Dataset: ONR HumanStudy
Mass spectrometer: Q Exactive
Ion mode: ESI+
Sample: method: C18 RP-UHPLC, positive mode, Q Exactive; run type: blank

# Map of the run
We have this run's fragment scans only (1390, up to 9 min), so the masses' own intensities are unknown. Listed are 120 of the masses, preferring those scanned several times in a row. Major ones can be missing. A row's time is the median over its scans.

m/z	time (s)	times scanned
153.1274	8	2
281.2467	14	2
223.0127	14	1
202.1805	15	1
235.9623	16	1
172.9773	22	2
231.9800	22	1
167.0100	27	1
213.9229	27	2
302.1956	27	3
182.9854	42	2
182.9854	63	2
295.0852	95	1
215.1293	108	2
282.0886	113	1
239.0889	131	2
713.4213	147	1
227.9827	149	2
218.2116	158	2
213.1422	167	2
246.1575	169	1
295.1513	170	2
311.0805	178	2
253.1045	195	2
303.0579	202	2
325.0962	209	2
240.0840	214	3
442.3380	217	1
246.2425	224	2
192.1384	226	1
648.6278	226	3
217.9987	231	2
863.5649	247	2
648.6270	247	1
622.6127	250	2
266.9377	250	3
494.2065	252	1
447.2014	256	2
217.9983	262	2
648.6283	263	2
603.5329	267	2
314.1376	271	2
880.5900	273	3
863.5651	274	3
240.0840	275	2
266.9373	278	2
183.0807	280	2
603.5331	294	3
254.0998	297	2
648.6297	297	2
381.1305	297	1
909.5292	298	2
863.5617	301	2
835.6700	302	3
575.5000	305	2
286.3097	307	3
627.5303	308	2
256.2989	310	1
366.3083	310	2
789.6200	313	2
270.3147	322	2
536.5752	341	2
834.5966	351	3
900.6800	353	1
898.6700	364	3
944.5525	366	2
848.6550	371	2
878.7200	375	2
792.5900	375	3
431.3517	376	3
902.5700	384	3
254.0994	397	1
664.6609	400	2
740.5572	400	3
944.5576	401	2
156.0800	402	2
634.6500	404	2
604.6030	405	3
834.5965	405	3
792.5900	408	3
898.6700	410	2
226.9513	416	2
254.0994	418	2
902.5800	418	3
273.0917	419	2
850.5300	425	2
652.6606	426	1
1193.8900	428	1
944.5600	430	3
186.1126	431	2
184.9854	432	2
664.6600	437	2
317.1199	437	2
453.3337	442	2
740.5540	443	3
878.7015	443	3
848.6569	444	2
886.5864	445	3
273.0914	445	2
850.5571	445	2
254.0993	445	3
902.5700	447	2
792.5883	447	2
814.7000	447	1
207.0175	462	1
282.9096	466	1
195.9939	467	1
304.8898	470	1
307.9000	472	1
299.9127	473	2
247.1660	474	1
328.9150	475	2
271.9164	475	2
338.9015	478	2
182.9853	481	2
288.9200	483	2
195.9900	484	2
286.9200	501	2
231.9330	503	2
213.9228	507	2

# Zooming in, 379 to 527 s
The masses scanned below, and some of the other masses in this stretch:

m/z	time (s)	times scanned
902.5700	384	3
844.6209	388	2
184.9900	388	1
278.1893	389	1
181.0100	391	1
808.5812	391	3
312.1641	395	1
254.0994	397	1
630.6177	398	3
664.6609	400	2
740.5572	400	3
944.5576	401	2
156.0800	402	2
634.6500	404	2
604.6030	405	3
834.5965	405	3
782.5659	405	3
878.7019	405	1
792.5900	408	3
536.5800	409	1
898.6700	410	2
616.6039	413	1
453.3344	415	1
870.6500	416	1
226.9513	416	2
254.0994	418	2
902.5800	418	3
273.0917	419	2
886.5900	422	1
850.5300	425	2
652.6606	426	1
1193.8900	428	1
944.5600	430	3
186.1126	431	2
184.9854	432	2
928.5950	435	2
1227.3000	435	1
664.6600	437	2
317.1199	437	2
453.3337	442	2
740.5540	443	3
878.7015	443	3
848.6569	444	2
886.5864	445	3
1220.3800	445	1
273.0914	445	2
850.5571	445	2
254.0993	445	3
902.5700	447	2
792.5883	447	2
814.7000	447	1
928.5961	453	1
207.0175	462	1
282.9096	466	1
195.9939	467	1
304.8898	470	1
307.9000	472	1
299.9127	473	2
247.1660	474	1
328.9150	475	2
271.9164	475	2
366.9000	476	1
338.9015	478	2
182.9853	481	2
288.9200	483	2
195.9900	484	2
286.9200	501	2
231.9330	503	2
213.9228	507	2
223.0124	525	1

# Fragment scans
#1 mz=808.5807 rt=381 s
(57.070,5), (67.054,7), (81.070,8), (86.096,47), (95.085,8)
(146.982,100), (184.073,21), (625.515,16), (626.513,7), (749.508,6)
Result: Best ion formula, uncertain: C44H84NNaO8P+. Likely class: Glycerophospholipids.
Peaks: 749.508 C41H75NaO8P+ loss of C3H9N | 146.982 C2H5NaO4P+ | 95.085 C7H11+ | 86.096 C5H12N+ | 81.070 C6H9+ | 67.054 C5H7+ | 57.070 C4H9+

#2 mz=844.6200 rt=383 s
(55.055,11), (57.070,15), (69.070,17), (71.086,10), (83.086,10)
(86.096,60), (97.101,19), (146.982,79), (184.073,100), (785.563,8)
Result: Low-mass fragments fit 97.101 C7H13+, 86.096 C5H12N+, 83.086 C6H11+, 71.086 C5H11+, 69.070 C5H9+, 57.070 C4H9+, 55.055 C4H7+.

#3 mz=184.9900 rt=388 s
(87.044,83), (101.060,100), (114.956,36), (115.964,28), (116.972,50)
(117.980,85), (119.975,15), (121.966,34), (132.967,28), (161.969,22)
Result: Reads as inorganic or metal-containing ion.

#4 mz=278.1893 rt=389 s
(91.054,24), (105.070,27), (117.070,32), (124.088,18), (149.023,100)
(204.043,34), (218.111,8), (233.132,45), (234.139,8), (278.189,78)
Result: The ion is C20H24N+.

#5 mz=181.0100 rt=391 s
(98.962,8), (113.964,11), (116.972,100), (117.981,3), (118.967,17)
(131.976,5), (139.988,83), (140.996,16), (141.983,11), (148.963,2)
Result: Reads as inorganic or metal-containing ion. A better scan would help confirm this.

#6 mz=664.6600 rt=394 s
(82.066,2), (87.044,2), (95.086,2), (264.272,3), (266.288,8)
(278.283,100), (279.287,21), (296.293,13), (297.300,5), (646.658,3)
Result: Candidate ion formulas, none certain: C43H86NO3+, score 0.77. If right, neutral C43H85NO3, [M+H]+. Under C43H86NO3+: fragments: 296.293 C19H38NO+, 278.283 C19H36N+.

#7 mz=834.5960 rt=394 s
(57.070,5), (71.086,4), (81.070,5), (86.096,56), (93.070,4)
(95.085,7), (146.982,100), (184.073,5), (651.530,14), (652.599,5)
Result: Ion C46H86NNaO8P+, likely [M+Na]+ of C46H86NO8P; structure open.
Peaks: 146.982 C2H5NaO4P+ | 95.085 C7H11+ | 93.070 C7H9+ | 86.096 C5H12N+ | 81.070 C6H9+ | 71.086 C5H11+ | 57.070 C4H9+

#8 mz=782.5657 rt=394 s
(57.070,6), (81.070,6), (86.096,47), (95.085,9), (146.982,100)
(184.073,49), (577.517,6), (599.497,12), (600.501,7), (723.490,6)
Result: Best ion formula, uncertain: C42H82NNaO8P+. Likely class: Glycerophospholipids.
Peaks: 723.490 C39H73NaO8P+ loss of C3H9N | 146.982 C2H5NaO4P+ | 95.085 C7H11+ | 86.096 C5H12N+ | 81.070 C6H9+ | 57.070 C4H9+

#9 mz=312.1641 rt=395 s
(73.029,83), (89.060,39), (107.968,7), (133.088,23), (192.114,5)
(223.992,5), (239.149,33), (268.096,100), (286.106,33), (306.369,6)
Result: The ion is C12H26NO8+. A better scan would help confirm this.
Peaks: 239.149 C10H23O6+ loss of C2H3NO2 | 89.060 C4H9O2+ | 73.029 C3H5O2+

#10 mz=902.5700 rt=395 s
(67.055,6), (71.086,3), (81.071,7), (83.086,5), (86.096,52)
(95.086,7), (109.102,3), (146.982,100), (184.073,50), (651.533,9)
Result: Low-mass fragments fit 95.086 C7H11+, 86.096 C5H12N+, 83.086 C6H11+, 81.071 C6H9+, 67.055 C5H7+.

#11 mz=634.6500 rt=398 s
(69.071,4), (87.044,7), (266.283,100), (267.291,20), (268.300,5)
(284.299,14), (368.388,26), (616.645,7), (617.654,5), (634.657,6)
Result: The ion is C42H84NO2+.
Peaks: 634.657 C42H84NO2+ precursor | 368.388 C24H50NO+ | 268.300 C18H38N+ | 266.283 C18H36N+ | 87.044 C4H7O2+ | 69.071 C5H9+

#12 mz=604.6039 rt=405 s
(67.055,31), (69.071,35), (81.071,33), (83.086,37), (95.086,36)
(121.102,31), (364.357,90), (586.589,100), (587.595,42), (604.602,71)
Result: A weak lead: Cer 40:1;O2, C40H79NO3, [M+H-H2O]+. A better scan would help confirm this.
Peaks: 604.602 C40H78NO2+ precursor | 586.589 C40H76NO+ loss of H2O | 364.357 C24H46NO+ | 95.086 C7H11+ | 83.086 C6H11+ | 81.071 C6H9+ | 69.071 C5H9+ | 67.055 C5H7+

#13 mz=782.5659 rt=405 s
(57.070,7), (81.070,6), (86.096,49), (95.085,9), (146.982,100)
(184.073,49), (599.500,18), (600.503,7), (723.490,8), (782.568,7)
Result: Best ion formula, uncertain: C42H82NNaO8P+.
Peaks: 782.568 C42H82NNaO8P+ precursor | 723.490 C39H73NaO8P+ loss of C3H9N | 146.982 C2H5NaO4P+ | 95.085 C7H11+ | 86.096 C5H12N+ | 81.070 C6H9+ | 57.070 C4H9+

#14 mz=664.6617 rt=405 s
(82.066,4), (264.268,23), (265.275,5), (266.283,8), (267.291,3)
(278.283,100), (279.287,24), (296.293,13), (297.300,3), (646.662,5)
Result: Ion C43H86NO3+, likely [M+H]+ of C43H85NO3; structure open.
Peaks: 296.293 C19H38NO+ | 278.283 C19H36N+ | 266.283 C18H36N+ | 264.268 C18H34N+

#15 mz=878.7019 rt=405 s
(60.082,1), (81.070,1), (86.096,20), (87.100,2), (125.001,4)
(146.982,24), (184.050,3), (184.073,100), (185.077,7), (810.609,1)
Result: Lipid PC O-44:5 (C52H96NO7P, [M+H]+); chains and positions are not fixed.
Peaks: 184.073 C5H15NO4P+ | 86.096 C5H12N+

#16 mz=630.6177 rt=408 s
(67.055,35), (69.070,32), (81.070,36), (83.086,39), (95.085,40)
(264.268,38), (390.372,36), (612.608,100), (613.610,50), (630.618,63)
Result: Level 3: Cer 18:1;O2/24:1 | C42H81NO3 | [M+H-H2O]+.
Peaks: 630.618 C42H80NO2+ precursor | 612.608 C42H78NO+ loss of H2O | 390.372 C26H48NO+ | 264.268 C18H34N+ | 95.085 C7H11+ | 83.086 C6H11+ | 81.070 C6H9+ | 69.070 C5H9+ | 67.055 C5H7+

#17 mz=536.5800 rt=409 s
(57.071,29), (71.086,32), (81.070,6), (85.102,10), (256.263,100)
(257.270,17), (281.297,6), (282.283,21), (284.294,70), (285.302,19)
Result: Best ion formula, uncertain: C36H74NO+.
Possible structures for C36H73NO [M+H]+ (probability): N-octadecyloctadecanamide, CCCCCCCCCCCCCCCCCCNC(=O)CCCCCCCCCCCCCCCCC (0.13) | CCCCCCCCCCCCCCCCCCCCNC(=O)CCCCCCCCCCCCCCC (in silico) (0.13) | not listed (0.74)
Peaks: 284.294 C18H38NO+ | 256.263 C16H34NO+ | 85.102 C6H13+ | 81.070 C6H9+ | 71.086 C5H11+ | 57.071 C4H9+

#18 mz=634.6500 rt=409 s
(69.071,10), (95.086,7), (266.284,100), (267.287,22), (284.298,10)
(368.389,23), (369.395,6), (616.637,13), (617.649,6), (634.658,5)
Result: The ion is C42H84NO2+.
Peaks: 616.637 C42H82NO+ loss of H2O | 368.389 C24H50NO+ | 266.284 C18H36N+ | 95.086 C7H11+ | 69.071 C5H9+

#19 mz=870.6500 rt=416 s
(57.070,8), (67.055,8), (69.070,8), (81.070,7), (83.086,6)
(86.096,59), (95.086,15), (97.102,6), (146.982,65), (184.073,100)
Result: Low-mass fragments fit 97.102 C7H13+, 95.086 C7H11+, 86.096 C5H12N+, 83.086 C6H11+, 81.070 C6H9+, 69.070 C5H9+, 67.055 C5H7+, 57.070 C4H9+.

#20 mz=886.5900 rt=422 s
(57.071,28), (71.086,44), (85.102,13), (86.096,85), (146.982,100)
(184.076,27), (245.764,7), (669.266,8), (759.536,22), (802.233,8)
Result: Low-mass fragments fit 86.096 C5H12N+, 85.102 C6H13+, 71.086 C5H11+, 57.071 C4H9+.

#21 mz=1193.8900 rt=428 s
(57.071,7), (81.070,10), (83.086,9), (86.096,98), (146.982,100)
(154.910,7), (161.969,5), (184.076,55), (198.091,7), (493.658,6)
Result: Low-mass fragments fit 86.096 C5H12N+, 83.086 C6H11+, 81.070 C6H9+, 57.071 C4H9+.

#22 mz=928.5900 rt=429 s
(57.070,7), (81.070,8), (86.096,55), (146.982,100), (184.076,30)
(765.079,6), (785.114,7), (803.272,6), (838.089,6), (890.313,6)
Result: Low-mass fragments fit 86.096 C5H12N+, 81.070 C6H9+, 57.070 C4H9+.

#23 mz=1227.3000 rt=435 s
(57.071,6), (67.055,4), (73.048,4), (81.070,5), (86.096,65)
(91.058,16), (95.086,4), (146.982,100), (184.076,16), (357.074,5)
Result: Low-mass fragments fit 86.096 C5H12N+, 81.070 C6H9+, 57.071 C4H9+.

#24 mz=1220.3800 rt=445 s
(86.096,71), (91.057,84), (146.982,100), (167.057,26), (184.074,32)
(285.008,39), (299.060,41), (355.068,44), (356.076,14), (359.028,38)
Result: Low-mass fragments fit 86.096 C5H12N+.

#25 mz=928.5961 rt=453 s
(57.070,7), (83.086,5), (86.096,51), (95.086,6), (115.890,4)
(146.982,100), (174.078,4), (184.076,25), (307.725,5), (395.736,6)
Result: Low-mass fragments fit 95.086 C7H11+, 86.096 C5H12N+, 83.086 C6H11+, 57.070 C4H9+.

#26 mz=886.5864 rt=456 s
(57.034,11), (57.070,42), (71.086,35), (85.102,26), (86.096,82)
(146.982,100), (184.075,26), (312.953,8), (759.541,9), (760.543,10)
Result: Low-mass fragments fit 86.096 C5H12N+, 85.102 C6H13+, 71.086 C5H11+, 57.070 C4H9+, 57.034 C3H5O+.

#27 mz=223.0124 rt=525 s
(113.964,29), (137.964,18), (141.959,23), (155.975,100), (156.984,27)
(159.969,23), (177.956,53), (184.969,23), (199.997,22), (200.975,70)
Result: Reads as inorganic or metal-containing ion.

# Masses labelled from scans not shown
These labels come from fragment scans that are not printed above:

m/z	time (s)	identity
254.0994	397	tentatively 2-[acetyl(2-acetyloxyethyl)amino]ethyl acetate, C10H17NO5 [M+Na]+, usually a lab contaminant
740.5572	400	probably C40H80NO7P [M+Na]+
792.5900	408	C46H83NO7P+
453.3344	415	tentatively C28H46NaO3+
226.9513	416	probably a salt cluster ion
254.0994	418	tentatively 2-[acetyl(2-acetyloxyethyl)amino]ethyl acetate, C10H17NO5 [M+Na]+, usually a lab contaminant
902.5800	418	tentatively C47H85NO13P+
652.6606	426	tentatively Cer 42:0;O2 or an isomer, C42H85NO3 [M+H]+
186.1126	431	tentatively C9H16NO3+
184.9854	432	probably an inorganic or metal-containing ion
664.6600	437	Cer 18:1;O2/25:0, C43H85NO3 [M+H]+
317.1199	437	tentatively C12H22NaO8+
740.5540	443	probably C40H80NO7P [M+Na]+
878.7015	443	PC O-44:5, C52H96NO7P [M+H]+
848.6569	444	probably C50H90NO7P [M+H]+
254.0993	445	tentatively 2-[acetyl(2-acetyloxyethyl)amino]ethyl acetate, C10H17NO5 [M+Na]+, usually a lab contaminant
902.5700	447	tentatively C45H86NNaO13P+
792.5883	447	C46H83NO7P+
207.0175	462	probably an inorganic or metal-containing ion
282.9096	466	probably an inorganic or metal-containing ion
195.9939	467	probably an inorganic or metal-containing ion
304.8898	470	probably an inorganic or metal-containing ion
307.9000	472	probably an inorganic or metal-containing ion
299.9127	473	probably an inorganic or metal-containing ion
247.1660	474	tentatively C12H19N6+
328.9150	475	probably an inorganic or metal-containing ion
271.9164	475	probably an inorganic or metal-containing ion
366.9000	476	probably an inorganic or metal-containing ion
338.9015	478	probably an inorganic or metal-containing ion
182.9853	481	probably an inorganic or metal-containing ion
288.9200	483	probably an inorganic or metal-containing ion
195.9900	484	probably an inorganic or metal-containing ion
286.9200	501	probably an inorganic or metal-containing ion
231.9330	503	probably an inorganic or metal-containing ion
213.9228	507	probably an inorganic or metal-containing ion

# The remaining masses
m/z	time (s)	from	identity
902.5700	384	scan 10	unassigned
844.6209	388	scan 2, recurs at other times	unassigned (perhaps background, or a peak's tail)
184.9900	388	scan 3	probably an inorganic or metal-containing ion
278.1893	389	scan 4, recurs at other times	probably C20H24N+ (perhaps background, or a peak's tail)
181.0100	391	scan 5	probably an inorganic or metal-containing ion
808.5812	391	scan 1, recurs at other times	tentatively C44H84NNaO8P+ (perhaps background, or a peak's tail)
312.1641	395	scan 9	probably C12H26NO8+
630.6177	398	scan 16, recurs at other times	Cer 18:1;O2/24:1, C42H81NO3 [M+H-H2O]+ (perhaps background, or a peak's tail)
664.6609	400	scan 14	probably C43H85NO3 [M+H]+
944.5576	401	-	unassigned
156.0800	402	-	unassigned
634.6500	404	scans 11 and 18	C42H84NO2+
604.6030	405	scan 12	tentatively Cer 40:1;O2, C40H79NO3 [M+H-H2O]+
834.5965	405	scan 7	probably C46H86NO8P [M+Na]+
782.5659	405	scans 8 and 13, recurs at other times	tentatively C42H82NNaO8P+ (perhaps background, or a peak's tail)
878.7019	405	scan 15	PC O-44:5, C52H96NO7P [M+H]+
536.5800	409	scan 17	tentatively C36H74NO+
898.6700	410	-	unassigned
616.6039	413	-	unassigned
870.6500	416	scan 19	unassigned
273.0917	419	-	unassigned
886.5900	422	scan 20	unassigned
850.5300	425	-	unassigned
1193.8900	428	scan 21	unassigned
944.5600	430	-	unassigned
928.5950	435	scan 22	unassigned
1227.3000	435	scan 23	unassigned
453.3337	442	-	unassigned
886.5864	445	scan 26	unassigned
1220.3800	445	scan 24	unassigned
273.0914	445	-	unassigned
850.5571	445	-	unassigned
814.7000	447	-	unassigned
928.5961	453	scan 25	unassigned
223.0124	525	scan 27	probably an inorganic or metal-containing ion